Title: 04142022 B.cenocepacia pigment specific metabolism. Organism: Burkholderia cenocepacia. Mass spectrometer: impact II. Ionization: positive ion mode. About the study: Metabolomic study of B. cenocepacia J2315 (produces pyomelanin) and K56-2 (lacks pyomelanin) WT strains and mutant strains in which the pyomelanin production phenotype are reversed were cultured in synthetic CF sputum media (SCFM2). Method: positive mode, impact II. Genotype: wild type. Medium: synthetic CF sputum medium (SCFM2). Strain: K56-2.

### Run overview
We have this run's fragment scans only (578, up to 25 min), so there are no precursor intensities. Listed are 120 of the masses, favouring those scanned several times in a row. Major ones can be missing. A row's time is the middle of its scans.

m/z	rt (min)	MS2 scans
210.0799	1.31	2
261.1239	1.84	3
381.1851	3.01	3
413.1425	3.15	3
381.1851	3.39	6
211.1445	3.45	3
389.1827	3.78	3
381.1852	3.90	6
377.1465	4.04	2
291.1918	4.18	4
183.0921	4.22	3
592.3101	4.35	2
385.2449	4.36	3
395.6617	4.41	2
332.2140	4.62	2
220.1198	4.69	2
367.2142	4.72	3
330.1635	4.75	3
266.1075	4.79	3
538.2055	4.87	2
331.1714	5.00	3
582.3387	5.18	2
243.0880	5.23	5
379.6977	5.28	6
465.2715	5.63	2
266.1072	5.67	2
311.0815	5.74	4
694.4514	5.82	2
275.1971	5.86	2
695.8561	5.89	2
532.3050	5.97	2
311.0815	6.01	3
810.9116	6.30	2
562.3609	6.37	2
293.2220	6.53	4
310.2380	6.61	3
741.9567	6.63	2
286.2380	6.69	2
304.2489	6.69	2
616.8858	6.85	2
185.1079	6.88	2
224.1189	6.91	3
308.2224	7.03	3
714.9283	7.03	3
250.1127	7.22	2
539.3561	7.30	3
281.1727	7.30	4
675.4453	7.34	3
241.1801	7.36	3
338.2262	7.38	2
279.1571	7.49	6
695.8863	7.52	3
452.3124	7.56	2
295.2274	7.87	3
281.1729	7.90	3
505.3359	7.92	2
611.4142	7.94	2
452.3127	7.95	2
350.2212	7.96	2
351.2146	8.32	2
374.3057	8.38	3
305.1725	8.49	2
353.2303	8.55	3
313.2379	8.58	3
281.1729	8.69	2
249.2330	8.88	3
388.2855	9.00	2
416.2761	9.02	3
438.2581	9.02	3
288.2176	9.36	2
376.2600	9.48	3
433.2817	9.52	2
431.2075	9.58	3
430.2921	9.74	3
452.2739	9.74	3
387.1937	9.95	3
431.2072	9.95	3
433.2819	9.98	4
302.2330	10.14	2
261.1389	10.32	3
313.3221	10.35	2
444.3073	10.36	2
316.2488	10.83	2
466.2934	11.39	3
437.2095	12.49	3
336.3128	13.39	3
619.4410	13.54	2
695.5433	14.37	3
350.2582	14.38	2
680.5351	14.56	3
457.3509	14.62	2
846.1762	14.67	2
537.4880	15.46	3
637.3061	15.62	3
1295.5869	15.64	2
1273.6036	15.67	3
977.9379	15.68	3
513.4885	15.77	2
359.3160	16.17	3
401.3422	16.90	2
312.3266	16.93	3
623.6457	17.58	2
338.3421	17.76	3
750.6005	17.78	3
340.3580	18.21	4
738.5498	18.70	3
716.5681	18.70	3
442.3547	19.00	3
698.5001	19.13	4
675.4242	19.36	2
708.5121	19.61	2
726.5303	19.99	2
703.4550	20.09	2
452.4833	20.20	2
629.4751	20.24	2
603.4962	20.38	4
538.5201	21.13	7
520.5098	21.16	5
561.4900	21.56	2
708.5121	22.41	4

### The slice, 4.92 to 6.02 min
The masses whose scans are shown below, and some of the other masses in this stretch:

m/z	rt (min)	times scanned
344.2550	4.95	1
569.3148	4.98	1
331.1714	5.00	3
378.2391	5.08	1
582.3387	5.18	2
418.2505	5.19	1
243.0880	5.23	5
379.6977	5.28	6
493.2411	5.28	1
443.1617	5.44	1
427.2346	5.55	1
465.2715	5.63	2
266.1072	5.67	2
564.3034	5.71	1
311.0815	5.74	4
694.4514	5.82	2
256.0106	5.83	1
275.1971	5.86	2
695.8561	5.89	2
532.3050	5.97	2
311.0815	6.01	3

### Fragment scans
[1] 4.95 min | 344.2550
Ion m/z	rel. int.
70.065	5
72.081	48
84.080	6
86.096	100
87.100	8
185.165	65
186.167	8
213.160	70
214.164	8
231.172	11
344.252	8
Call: Ion C17H34N3O4+, likely [M+H]+ of C17H33N3O4; structure open. (p = 0.99). Class: Polypeptides.
Ranked candidates for C17H33N3O4 [M+H]+: Val-Ile-Ile, CCC(C)C(NC(=O)C(NC(=O)C(N)C(C)C)C(C)CC)C(=O)O: 0.06; Val-Ile-Leu, CCC(C)C(NC(=O)C(N)C(C)C)C(=O)NC(CC(C)C)C(=O)O: 0.04; Val-Leu-Ile, CCC(C)C(NC(=O)C(CC(C)C)NC(=O)C(N)C(C)C)C(=O)O: 0.03; none of these: 0.87
Annotated peaks: 70.065 C4H8N+; 72.081 C4H10N+; 84.080 C5H10N+; 86.096 C5H12N+; 185.165 C10H21N2O+ (loss of C7H13NO3); 213.160 C11H21N2O2+ (loss of C6H13NO2); 344.252 precursor

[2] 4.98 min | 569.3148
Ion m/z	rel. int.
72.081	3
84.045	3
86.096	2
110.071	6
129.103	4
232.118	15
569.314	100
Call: Fragments with one fitting formula: 129.103 C6H13N2O+, 110.071 C5H8N3+, 84.045 C4H6NO+, 72.081 C4H10N+. Possible markers: 110.071 (histidine immonium), 84.045 (glutamate or glutamine fragment).

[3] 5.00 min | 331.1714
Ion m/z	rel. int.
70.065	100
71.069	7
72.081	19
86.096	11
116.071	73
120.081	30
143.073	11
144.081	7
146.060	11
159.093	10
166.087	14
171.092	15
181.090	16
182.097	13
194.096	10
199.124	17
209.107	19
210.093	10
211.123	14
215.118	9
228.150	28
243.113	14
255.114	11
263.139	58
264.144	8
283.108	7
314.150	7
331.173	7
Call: Fragments with one fitting formula: 120.081 C8H10N+, 116.071 C5H10NO2+, 86.096 C5H12N+, 72.081 C4H10N+, 70.065 C4H8N+. Possible markers: 120.081 (phenylalanine immonium), 70.065 (proline immonium).

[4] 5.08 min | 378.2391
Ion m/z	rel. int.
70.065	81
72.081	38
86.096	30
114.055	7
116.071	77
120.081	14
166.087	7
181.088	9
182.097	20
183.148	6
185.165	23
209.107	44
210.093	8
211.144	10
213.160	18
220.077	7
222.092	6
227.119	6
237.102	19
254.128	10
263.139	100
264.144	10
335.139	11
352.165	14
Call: Formula candidates: C20H32N3O4+ 0.57. If right, neutral C20H31N3O4, [M+H]+. Assuming C20H32N3O4+: assigned product ions: 263.139 C14H19N2O3+, 213.160 C11H21N2O2+, 211.144 C11H19N2O2+, 185.165 C10H21N2O+, 183.148 C10H19N2O+, 182.097 C13H12N+, 166.087 C9H12NO2+, 120.081 C8H10N+, 116.071 C5H10NO2+, 114.055 C5H8NO2+, 86.096 C5H12N+, 72.081 C4H10N+, 70.065 C4H8N+.

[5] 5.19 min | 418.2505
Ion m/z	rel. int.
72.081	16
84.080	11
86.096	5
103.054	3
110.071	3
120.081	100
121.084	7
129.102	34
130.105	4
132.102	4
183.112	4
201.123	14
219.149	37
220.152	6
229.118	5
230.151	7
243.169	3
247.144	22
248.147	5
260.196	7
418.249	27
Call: Fragments with one fitting formula: 129.102 C6H13N2O+, 120.081 C8H10N+, 84.080 C5H10N+, 72.081 C4H10N+. Possible markers: 120.081 (phenylalanine immonium).

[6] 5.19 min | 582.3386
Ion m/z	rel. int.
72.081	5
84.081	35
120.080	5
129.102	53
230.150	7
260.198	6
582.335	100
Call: Formula candidates: C29H48N3O9+ 0.54. If right, neutral C29H47N3O9, [M+H]+. Assuming C29H48N3O9+: assigned product ions: 260.198 C12H26N3O3+, 230.150 C10H20N3O3+, 129.102 C6H13N2O+, 120.080 C8H10N+, 84.081 C5H10N+, 72.081 C4H10N+.

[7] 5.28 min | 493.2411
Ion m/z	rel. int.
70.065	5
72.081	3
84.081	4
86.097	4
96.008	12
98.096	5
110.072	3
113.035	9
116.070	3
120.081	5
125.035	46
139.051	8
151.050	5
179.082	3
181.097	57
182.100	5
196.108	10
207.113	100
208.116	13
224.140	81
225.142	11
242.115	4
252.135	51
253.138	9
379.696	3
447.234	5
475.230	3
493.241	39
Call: Ion formula probably C22H33N6O7+. (p = 0.54).
Annotated peaks: 70.065 C4H8N+; 86.097 C5H12N+; 96.008 C4H2NO2+; 98.096 C6H12N+; 113.035 C4H5N2O2+; 120.081 C8H10N+; 125.035 C5H5N2O2+; 139.051 C6H7N2O2+; 151.050 C7H7N2O2+; 181.097 C9H13N2O2+; 196.108 C9H14N3O2+; 207.113 C11H15N2O2+; 224.140 C11H18N3O2+; 242.115 C10H16N3O4+; 252.135 C12H18N3O3+; 447.234 C21H31N6O5+ (loss of CH2O2); 493.241 precursor

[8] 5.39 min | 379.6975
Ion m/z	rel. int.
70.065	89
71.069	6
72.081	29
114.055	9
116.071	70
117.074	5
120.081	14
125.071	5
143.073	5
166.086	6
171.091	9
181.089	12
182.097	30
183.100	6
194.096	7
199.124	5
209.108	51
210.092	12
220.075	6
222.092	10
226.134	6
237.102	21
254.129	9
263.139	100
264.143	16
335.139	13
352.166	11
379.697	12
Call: Fragments with one fitting formula: 171.091 C11H11N2+, 120.081 C8H10N+, 116.071 C5H10NO2+, 114.055 C5H8NO2+, 72.081 C4H10N+, 70.065 C4H8N+. Possible markers: 70.065 (proline immonium).

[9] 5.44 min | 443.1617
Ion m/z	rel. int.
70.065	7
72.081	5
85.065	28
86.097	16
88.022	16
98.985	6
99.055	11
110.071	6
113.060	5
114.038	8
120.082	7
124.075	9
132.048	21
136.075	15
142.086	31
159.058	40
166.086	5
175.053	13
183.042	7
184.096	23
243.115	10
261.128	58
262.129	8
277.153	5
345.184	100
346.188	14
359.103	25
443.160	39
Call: Ion C16H32N2O8PS+, likely [M+H]+ of C16H31N2O8PS; structure open. (p = 0.91). Class: Carboxylic acids and derivatives.
Annotated peaks: 70.065 C4H8N+; 72.081 C4H10N+; 85.065 C5H9O+; 86.097 C5H12N+; 88.022 C3H6NS+; 98.985 H4O4P+; 99.055 C4H7N2O+; 113.060 C6H9O2+; 114.038 C5H8NS+; 120.082 C8H10N+; 124.075 C7H10NO+; 132.048 C5H10NOS+; 136.075 C8H10NO+; 142.086 C7H12NO2+; 159.058 C6H11N2OS+; 166.086 C9H12NO2+; 175.053 C6H11N2O2S+; 183.042 C5H12O5P+; 184.096 C9H14NO3+; 261.128 C11H21N2O3S+ (loss of C5H11O5P); 345.184 C16H29N2O4S+ (loss of H3PO4); 359.103 C11H24N2O7PS+ (loss of C5H8O); 443.160 precursor

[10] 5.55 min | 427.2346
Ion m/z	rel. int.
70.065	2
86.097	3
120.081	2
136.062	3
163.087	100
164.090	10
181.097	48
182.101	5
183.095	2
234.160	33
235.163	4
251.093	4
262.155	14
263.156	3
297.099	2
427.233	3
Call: Formula candidates: C23H31N4O4+ 0.73. If right, neutral C23H30N4O4, [M+H]+. Assuming C23H31N4O4+: assigned product ions: 262.155 C14H20N3O2+, 251.093 C14H11N4O+, 234.160 C13H20N3O+, 181.097 C9H13N2O2+, 163.087 C9H11N2O+.

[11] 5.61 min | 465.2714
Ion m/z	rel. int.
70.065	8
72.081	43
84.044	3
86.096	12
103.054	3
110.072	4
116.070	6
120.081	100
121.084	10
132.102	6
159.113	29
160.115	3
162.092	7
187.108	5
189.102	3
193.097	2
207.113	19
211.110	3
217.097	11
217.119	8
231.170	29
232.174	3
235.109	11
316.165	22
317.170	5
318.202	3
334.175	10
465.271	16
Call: Ion C23H37N4O6+, likely [M+H]+ of C23H36N4O6; structure open. (p = 0.99). Class: Polypeptides.
Ranked candidates for C23H36N4O6 [M+H]+: CC(C)CC(NC(=O)C(NC(=O)C(CO)NC(=O)C(N)Cc1ccccc1)C(C)C)C(=O)O (in silico): 0.08; CCC(C)C(NC(=O)C(NC(=O)C(CO)NC(=O)C(N)Cc1ccccc1)C(C)C)C(=O)O (in silico): 0.05; none of these: 0.87
Annotated peaks: 70.065 C4H8N+; 72.081 C4H10N+; 86.096 C5H12N+; 110.072 C5H8N3+; 116.070 C5H10NO2+; 120.081 C8H10N+; 132.102 C6H14NO2+; 159.113 C7H15N2O2+; 162.092 C10H12NO+; 187.108 C8H15N2O3+; 207.113 C11H15N2O2+; 217.097 C12H13N2O2+; 217.119 C9H17N2O4+; 231.170 C11H23N2O3+; 316.165 C17H22N3O3+ (loss of C6H15NO3); 334.175 C17H24N3O4+ (loss of C6H13NO2); 465.271 precursor

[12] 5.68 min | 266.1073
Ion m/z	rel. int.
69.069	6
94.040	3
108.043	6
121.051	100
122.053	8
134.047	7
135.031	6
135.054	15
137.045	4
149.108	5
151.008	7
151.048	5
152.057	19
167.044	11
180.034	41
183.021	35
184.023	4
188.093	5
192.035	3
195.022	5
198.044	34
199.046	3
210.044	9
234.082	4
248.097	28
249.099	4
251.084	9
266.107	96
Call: Ion C11H16N5OS+, likely [M+H]+ of C11H15N5OS; structure open. (p = 0.97). Class: Imidazopyrimidines.
Ranked candidates for C11H15N5OS [M+H]+: CC(C)=CCNc1nc(S(C)=O)nc2nc[nH]c12 (in silico): 0.21; none of these: 0.79
Annotated peaks: 69.069 C5H9+ (loss of C6H7N5OS); 121.051 C5H5N4+ (loss of C6H11NOS); 134.047 C5H4N5+ (loss of C6H12OS); 135.031 C5H3N4O+ (loss of C6H13NS); 135.054 C5H5N5+•; 149.108 C9H13N2+ (loss of C2H3N3OS); 151.008 C5H3N4S+ (loss of C6H13NO); 152.057 C5H6N5O+ (loss of C6H10S); 180.034 C6H6N5S+ (loss of C5H10O); 183.021 C5H5N5OS+•; 188.093 C9H10N5+ (loss of C2H6OS); 198.044 C6H8N5OS+ (loss of C5H8); 210.044 C7H8N5OS+ (loss of C4H8); 248.097 C11H14N5S+ (loss of H2O); 266.107 precursor

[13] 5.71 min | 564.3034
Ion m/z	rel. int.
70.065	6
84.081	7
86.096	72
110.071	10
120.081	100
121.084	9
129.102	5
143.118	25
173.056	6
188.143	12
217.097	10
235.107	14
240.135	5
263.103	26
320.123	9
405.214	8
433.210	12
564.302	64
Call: Ion C27H42N5O8+, likely [M+H]+ of C27H41N5O8; structure open. (p = 0.96). Class: Polypeptides.
Annotated peaks: 70.065 C4H8N+; 84.081 C5H10N+; 86.096 C5H12N+; 110.071 C5H8N3+; 120.081 C8H10N+; 129.102 C6H13N2O+; 143.118 C7H15N2O+; 173.056 C6H9N2O4+; 188.143 C13H18N+; 217.097 C12H13N2O2+; 235.107 C12H15N2O3+; 240.135 C11H18N3O3+; 263.103 C13H15N2O4+; 405.214 C20H29N4O5+ (loss of C7H13NO3); 564.302 precursor

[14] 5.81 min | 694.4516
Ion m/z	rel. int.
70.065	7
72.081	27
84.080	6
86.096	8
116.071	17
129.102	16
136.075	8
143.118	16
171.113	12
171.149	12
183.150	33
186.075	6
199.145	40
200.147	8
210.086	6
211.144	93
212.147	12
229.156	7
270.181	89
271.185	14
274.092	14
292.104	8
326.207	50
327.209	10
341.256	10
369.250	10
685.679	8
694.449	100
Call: Fragments with one fitting formula: 171.149 C9H19N2O+, 171.113 C8H15N2O2+, 143.118 C7H15N2O+, 129.102 C6H13N2O+, 116.071 C5H10NO2+, 84.080 C5H10N+, 72.081 C4H10N+.

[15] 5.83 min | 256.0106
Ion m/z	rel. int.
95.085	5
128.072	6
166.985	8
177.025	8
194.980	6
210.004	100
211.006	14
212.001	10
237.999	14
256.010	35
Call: Tentatively 2-[(6-methoxy-1,3-benzothiazol-2-yl)sulfanyl]acetic acid, COc1ccc2nc(SCC(=O)O)sc2c1 or a related isomer (C10H9NO3S2, [M+H]+). (p = 0.51).
Ranked candidates for C10H9NO3S2 [M+H]+: 2-[(6-methoxy-1,3-benzothiazol-2-yl)sulfanyl]acetic acid, COc1ccc2nc(SCC(=O)O)sc2c1: 0.28; 2-[(5-methoxy-1,3-benzothiazol-2-yl)sulfanyl]acetic acid, COc1ccc2sc(SCC(=O)O)nc2c1: 0.10; none of these: 0.62
Annotated peaks: 210.004 C9H8NOS2+ (loss of CH2O2); 237.999 C10H8NO2S2+ (loss of H2O); 256.010 precursor

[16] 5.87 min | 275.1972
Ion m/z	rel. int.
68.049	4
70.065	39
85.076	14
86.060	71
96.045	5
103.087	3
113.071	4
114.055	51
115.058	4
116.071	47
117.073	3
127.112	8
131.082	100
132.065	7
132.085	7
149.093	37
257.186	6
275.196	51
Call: Ion C13H27N2O4+, likely [M+H]+ of C13H26N2O4; structure open. (p = 1.00). Class: Carboxylic acids and derivatives.
Ranked candidates for C13H26N2O4 [M+H]+: CCCCCCCC(=O)N(O)CCCC(N)C(=O)O (in silico): 0.13; none of these: 0.87
Annotated peaks: 68.049 C4H6N+; 70.065 C4H8N+; 85.076 C4H9N2+ (loss of C9H18O4); 86.060 C4H8NO+ (loss of C9H19NO3); 96.045 C5H6NO+; 113.071 C5H9N2O+ (loss of C8H18O3); 114.055 C5H8NO2+ (loss of C8H19NO2); 116.071 C5H10NO2+ (loss of C8H17NO2); 127.112 C8H15O+ (loss of C5H12N2O3); 131.082 C5H11N2O2+ (loss of C8H16O2); 132.065 C5H10NO3+ (loss of C8H17NO); 149.093 C5H13N2O3+ (loss of C8H14O); 257.186 C13H25N2O3+ (loss of H2O); 275.196 precursor

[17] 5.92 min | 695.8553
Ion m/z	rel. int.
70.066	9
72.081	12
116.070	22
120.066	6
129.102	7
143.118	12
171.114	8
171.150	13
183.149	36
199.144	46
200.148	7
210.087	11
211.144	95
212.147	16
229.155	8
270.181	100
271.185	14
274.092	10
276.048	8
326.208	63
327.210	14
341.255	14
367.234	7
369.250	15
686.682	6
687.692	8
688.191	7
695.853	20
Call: Fragments with one fitting formula: 171.150 C9H19N2O+, 143.118 C7H15N2O+, 129.102 C6H13N2O+, 120.066 C4H10NO3+, 116.070 C5H10NO2+, 72.081 C4H10N+, 70.066 C4H8N+.

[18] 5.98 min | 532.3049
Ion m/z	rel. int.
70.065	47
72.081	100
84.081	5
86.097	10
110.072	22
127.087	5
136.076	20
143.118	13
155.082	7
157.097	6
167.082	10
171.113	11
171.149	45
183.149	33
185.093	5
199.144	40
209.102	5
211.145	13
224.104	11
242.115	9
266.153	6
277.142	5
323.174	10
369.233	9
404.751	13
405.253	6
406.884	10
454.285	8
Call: Fragments with one fitting formula: 171.149 C9H19N2O+, 171.113 C8H15N2O2+, 167.082 C8H11N2O2+, 157.097 C7H13N2O2+, 155.082 C7H11N2O2+, 143.118 C7H15N2O+, 136.076 C8H10NO+, 127.087 C6H11N2O+, 110.072 C5H8N3+, 86.097 C5H12N+, 72.081 C4H10N+, 70.065 C4H8N+. Possible markers: 136.076 (tyrosine immonium), 110.072 (histidine immonium), 70.065 (proline immonium).

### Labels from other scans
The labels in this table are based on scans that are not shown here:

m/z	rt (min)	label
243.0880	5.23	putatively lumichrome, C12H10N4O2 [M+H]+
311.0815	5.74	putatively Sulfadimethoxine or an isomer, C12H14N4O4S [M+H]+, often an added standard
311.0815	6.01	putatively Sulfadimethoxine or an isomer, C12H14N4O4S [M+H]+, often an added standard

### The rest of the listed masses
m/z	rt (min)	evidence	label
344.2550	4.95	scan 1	probably C17H33N3O4 [M+H]+
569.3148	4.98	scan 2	unknown
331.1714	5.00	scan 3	unknown
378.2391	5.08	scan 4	unknown
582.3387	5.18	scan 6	unknown
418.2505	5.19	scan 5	unknown
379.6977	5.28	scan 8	unknown
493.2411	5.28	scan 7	tentatively C22H33N6O7+
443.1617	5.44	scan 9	probably C16H31N2O8PS [M+H]+
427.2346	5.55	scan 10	unknown
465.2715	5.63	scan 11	probably C23H36N4O6 [M+H]+
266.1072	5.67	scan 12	probably C11H15N5OS [M+H]+
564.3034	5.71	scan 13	probably C27H41N5O8 [M+H]+
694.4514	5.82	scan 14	unknown
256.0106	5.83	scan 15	tentatively 2-[(6-methoxy-1,3-benzothiazol-2-yl)sulfanyl]acetic acid or an isomer, C10H9NO3S2 [M+H]+
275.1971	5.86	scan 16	probably C13H26N2O4 [M+H]+
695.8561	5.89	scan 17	unknown
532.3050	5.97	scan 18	unknown